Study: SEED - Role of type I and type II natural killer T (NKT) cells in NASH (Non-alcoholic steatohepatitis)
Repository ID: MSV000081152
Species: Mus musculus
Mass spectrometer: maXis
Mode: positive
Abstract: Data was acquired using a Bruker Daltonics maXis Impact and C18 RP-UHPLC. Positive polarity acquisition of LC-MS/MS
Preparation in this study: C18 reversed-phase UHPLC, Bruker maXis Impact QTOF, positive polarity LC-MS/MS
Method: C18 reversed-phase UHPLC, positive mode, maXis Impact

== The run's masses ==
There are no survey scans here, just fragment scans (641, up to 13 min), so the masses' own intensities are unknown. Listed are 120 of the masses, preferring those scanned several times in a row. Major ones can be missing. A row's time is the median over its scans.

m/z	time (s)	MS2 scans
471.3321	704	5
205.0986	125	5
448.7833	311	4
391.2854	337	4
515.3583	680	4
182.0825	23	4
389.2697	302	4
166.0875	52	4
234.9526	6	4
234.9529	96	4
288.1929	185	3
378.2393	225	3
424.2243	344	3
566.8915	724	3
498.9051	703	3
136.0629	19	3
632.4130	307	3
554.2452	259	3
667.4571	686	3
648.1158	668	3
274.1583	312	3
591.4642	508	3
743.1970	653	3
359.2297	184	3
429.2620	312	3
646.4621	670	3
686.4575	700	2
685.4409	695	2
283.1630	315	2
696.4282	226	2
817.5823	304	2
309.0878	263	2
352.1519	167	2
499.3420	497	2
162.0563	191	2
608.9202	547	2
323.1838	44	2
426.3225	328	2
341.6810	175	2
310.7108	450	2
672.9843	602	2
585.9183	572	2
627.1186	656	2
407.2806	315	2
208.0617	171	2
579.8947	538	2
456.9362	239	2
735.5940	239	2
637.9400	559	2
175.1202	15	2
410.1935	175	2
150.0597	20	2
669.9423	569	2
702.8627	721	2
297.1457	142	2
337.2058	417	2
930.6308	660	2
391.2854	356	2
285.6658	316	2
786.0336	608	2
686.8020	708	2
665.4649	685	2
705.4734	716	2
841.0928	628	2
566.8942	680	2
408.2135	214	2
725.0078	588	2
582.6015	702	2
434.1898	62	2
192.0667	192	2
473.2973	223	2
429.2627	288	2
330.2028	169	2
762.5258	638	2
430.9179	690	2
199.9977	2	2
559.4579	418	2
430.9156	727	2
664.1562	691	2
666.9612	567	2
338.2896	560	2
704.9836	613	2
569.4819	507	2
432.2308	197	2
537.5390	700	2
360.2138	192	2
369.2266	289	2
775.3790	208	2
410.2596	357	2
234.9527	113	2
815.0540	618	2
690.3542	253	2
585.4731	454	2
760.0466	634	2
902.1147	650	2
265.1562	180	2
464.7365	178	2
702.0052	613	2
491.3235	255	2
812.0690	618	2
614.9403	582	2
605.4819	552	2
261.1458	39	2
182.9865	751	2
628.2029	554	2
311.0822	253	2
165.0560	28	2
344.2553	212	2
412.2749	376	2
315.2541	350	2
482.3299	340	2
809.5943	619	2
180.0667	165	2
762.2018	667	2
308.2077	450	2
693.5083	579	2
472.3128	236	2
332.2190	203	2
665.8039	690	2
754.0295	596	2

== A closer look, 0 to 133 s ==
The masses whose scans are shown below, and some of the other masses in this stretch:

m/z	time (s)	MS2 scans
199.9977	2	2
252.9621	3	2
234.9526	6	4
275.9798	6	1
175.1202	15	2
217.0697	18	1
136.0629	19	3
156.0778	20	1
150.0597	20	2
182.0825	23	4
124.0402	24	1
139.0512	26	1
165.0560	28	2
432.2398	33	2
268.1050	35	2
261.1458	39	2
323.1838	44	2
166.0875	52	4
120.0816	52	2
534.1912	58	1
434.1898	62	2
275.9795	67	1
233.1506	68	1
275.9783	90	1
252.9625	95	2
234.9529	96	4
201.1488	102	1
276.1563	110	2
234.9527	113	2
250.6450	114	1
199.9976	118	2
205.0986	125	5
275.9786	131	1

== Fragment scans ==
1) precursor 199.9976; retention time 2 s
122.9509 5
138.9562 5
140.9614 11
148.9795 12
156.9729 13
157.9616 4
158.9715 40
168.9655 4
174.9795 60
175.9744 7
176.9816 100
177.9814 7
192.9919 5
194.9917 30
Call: Likely inorganic or metal-containing ion.

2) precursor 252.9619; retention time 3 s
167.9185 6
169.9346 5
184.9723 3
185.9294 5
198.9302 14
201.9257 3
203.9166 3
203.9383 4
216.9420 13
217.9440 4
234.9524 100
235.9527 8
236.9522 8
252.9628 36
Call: Likely inorganic or metal-containing ion.

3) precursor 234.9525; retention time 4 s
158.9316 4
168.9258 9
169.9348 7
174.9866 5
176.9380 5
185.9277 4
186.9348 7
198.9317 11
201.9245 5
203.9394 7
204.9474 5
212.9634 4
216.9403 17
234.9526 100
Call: Likely inorganic or metal-containing ion.

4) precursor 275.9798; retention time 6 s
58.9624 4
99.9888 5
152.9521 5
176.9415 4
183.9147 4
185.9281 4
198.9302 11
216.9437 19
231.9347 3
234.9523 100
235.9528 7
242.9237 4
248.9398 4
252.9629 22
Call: Likely inorganic or metal-containing ion.

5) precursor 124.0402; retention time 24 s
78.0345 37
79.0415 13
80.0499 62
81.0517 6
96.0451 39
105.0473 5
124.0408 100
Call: [M+H]+ of C6H5NO2, probably nicotinic acid, O=C(O)c1cccnc1.
Ranked candidates for C6H5NO2 [M+H]+:
  nicotinic acid, O=C(O)c1cccnc1 (0.89)
  none of these (0.11)
Assigned peaks:
  78.0345 C5H4N+ (loss of CH2O2)
  79.0415 C5H5N+•
  80.0499 C5H6N+ (loss of CO2)
  96.0451 C5H6NO+ (loss of CO)
  124.0408 C6H6NO2+ precursor

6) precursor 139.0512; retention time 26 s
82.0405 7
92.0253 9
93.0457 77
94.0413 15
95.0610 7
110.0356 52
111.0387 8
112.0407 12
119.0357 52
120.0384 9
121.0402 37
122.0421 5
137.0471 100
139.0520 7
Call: [M+H]+ of C6H6N2O2, probably Urocanic acid, O=C(O)C=Cc1cnc[nH]1.

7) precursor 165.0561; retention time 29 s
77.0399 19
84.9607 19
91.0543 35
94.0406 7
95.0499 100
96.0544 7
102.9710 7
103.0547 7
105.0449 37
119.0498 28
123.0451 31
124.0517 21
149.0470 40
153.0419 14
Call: Ion formula probably C9H9O3+.
Assigned peaks:
  77.0399 C6H5+ (loss of C3H4O3)
  91.0543 C7H7+ (loss of C2H2O3)
  95.0499 C6H7O+ (loss of C3H2O2)
  103.0547 C8H7+ (loss of CH2O3)
  119.0498 C8H7O+ (loss of CH2O2)
  123.0451 C7H7O2+ (loss of C2H2O)
  124.0517 C7H8O2+•

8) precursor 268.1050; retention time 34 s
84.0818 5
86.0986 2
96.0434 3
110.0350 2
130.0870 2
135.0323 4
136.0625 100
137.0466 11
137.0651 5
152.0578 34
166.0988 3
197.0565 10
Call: [M+H]+ of C10H13N5O4; best candidate, uncertain: Adenosine, Nc1ncnc2c1ncn2C1OC(CO)C(O)C1O.
Ranked candidates for C10H13N5O4 [M+H]+:
  Adenosine, Nc1ncnc2c1ncn2C1OC(CO)C(O)C1O (0.66)
  none of these (0.34)
Assigned peaks:
  84.0818 C5H10N+
  136.0625 C5H6N5+
  137.0466 C5H5N4O+
  152.0578 C5H6N5O+
  197.0565 C8H9N2O4+ (loss of C2H5N3)

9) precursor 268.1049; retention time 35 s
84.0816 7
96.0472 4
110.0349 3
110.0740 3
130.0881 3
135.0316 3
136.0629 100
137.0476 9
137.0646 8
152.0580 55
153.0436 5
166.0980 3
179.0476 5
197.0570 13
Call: [M+H]+ of C10H13N5O4; best candidate, uncertain: Adenosine, Nc1ncnc2c1ncn2C1OC(CO)C(O)C1O.
Ranked candidates for C10H13N5O4 [M+H]+:
  Adenosine, Nc1ncnc2c1ncn2C1OC(CO)C(O)C1O (0.65)
  none of these (0.35)
Assigned peaks:
  84.0816 C5H10N+
  136.0629 C5H6N5+
  137.0476 C5H5N4O+
  152.0580 C5H6N5O+
  179.0476 C8H7N2O3+ (loss of C2H7N3O)
  197.0570 C8H9N2O4+ (loss of C2H5N3)

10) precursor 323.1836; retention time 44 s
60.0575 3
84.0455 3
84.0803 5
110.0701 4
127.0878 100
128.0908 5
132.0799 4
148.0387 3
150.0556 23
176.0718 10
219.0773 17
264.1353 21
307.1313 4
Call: Ion formula probably C14H23N6O3+.
Assigned peaks:
  84.0803 C5H10N+
  127.0878 C6H11N2O+
  150.0556 C8H8NO2+
  176.0718 C10H10NO2+
  219.0773 C11H11N2O3+
  264.1353 C13H18N3O3+ (loss of CH5N3)

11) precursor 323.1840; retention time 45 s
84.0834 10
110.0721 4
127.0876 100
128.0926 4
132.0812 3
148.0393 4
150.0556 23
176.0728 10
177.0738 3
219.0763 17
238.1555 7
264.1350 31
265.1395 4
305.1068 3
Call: Ion formula probably C14H23N6O3+.
Assigned peaks:
  127.0876 C6H11N2O+
  150.0556 C8H8NO2+
  176.0728 C10H10NO2+
  264.1350 C13H18N3O3+ (loss of CH5N3)

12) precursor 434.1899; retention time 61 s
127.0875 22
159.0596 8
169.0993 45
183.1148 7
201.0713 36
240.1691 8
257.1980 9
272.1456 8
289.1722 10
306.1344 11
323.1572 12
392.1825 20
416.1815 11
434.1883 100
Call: C17H32N5O4S2+; most likely C17H31N5O4S2 as [M+H]+. No structure assigned. A better scan would help confirm this.
Assigned peaks:
  127.0875 C6H11N2O+
  159.0596 C6H11N2OS+
  169.0993 C8H13N2O2+
  183.1148 C9H15N2O2+
  240.1691 C7H22N5O4+
  257.1980 C12H25N4O2+
  272.1456 C12H22N3O2S+
  289.1722 C12H25N4O2S+
  392.1825 C15H30N5O3S2+ (loss of C2H2O)
  416.1815 C17H30N5O3S2+ (loss of H2O)
  434.1883 C17H32N5O4S2+ precursor

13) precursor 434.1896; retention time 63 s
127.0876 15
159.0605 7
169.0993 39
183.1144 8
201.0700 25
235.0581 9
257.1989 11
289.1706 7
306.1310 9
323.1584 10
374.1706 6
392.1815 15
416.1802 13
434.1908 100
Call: C17H32N5O4S2+; most likely C17H31N5O4S2 as [M+H]+. No structure assigned. A better scan would help confirm this.
Assigned peaks:
  127.0876 C6H11N2O+
  159.0605 C6H11N2OS+
  169.0993 C8H13N2O2+
  183.1144 C9H15N2O2+
  257.1989 C12H25N4O2+
  289.1706 C12H25N4O2S+
  374.1706 C15H28N5O2S2+ (loss of C2H4O2)
  392.1815 C15H30N5O3S2+ (loss of C2H2O)
  416.1802 C17H30N5O3S2+ (loss of H2O)
  434.1908 C17H32N5O4S2+ precursor

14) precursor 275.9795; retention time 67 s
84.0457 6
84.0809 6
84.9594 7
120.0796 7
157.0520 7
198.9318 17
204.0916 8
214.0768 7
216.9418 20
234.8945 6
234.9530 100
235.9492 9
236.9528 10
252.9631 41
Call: Likely inorganic or metal-containing ion.

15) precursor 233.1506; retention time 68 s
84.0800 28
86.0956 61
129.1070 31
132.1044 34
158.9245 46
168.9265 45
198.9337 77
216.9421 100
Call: Ion formula probably C10H21N2O4+. This spectrum alone may not be enough to confirm it. Some main peaks are unassigned, so the spectrum may be mixed.

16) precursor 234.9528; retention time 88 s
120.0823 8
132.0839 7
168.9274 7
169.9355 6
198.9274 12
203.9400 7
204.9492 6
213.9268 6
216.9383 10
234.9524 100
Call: Likely inorganic or metal-containing ion. A better scan would help confirm this.

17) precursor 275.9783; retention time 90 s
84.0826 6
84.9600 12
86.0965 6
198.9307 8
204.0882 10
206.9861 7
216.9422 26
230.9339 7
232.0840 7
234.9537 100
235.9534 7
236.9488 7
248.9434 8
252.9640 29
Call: Likely inorganic or metal-containing ion.

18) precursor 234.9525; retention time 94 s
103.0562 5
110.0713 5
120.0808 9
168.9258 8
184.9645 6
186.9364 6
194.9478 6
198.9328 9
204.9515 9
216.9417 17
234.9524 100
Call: Likely inorganic or metal-containing ion.

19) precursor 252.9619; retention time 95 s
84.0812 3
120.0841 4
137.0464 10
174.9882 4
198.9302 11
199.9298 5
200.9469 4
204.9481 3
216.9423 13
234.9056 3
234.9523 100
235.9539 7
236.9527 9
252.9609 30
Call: Likely inorganic or metal-containing ion.

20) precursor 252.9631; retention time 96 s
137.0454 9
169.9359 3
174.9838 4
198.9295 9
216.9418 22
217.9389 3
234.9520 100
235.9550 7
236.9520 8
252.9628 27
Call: Likely inorganic or metal-containing ion.

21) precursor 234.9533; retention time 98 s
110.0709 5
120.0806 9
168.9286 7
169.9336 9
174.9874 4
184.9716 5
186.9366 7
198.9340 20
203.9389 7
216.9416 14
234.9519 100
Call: Likely inorganic or metal-containing ion.

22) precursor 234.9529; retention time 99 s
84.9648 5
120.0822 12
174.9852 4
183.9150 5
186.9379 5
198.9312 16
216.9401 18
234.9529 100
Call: Likely inorganic or metal-containing ion.

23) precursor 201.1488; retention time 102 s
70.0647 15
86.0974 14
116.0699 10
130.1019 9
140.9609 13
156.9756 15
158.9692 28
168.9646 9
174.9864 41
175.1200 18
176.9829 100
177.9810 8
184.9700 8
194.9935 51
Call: No confident match or formula.

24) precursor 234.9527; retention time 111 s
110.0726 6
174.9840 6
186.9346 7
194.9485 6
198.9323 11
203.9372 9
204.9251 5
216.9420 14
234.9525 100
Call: Likely inorganic or metal-containing ion.

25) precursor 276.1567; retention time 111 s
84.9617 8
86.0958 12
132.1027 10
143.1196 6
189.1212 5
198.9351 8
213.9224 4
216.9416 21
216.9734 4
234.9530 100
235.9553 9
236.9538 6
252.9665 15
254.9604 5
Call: Fragments with one fitting formula: 143.1196 C7H15N2O+, 86.0958 C5H12N+.

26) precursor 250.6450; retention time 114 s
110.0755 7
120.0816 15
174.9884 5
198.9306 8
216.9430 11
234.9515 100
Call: Likely inorganic or metal-containing ion.

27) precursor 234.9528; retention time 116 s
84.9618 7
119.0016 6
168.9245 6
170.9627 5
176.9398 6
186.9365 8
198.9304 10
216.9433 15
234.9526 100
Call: Likely inorganic or metal-containing ion.

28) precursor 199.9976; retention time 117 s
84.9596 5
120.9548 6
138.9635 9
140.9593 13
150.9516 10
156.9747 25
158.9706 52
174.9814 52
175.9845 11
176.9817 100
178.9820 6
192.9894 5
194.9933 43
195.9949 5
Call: Likely inorganic or metal-containing ion.

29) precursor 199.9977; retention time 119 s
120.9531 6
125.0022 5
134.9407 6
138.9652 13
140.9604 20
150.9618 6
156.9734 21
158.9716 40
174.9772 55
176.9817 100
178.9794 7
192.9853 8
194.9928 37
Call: Likely inorganic or metal-containing ion.

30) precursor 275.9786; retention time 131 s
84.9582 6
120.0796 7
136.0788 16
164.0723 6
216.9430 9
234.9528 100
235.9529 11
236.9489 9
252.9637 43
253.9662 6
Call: Likely inorganic or metal-containing ion.

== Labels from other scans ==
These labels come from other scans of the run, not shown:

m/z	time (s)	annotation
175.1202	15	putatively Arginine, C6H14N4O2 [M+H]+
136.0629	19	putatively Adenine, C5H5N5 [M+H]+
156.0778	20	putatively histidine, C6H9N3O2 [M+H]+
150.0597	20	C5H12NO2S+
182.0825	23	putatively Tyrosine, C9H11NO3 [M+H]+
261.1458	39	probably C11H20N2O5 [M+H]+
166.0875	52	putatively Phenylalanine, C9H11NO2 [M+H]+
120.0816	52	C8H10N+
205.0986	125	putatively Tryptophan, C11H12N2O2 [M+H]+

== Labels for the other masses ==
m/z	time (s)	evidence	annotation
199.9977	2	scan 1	probably an inorganic or metal-containing ion
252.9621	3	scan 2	probably an inorganic or metal-containing ion
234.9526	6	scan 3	probably an inorganic or metal-containing ion
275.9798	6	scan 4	probably an inorganic or metal-containing ion
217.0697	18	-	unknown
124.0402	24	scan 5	likely nicotinic acid, C6H5NO2 [M+H]+
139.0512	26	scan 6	likely Urocanic acid, C6H6N2O2 [M+H]+
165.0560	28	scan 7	tentatively C9H9O3+
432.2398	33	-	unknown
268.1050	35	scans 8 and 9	tentatively Adenosine, C10H13N5O4 [M+H]+
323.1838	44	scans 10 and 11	tentatively C14H23N6O3+
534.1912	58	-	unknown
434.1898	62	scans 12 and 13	probably C17H31N5O4S2 [M+H]+
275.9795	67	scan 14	probably an inorganic or metal-containing ion
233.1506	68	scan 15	tentatively C10H21N2O4+ (the spectrum may be mixed)
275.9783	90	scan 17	probably an inorganic or metal-containing ion
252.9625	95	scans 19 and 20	probably an inorganic or metal-containing ion
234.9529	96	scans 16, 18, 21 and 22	probably an inorganic or metal-containing ion
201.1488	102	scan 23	unknown
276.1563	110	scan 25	unknown
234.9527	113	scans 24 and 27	probably an inorganic or metal-containing ion
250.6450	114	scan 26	probably an inorganic or metal-containing ion
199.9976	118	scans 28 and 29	probably an inorganic or metal-containing ion
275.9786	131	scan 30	probably an inorganic or metal-containing ion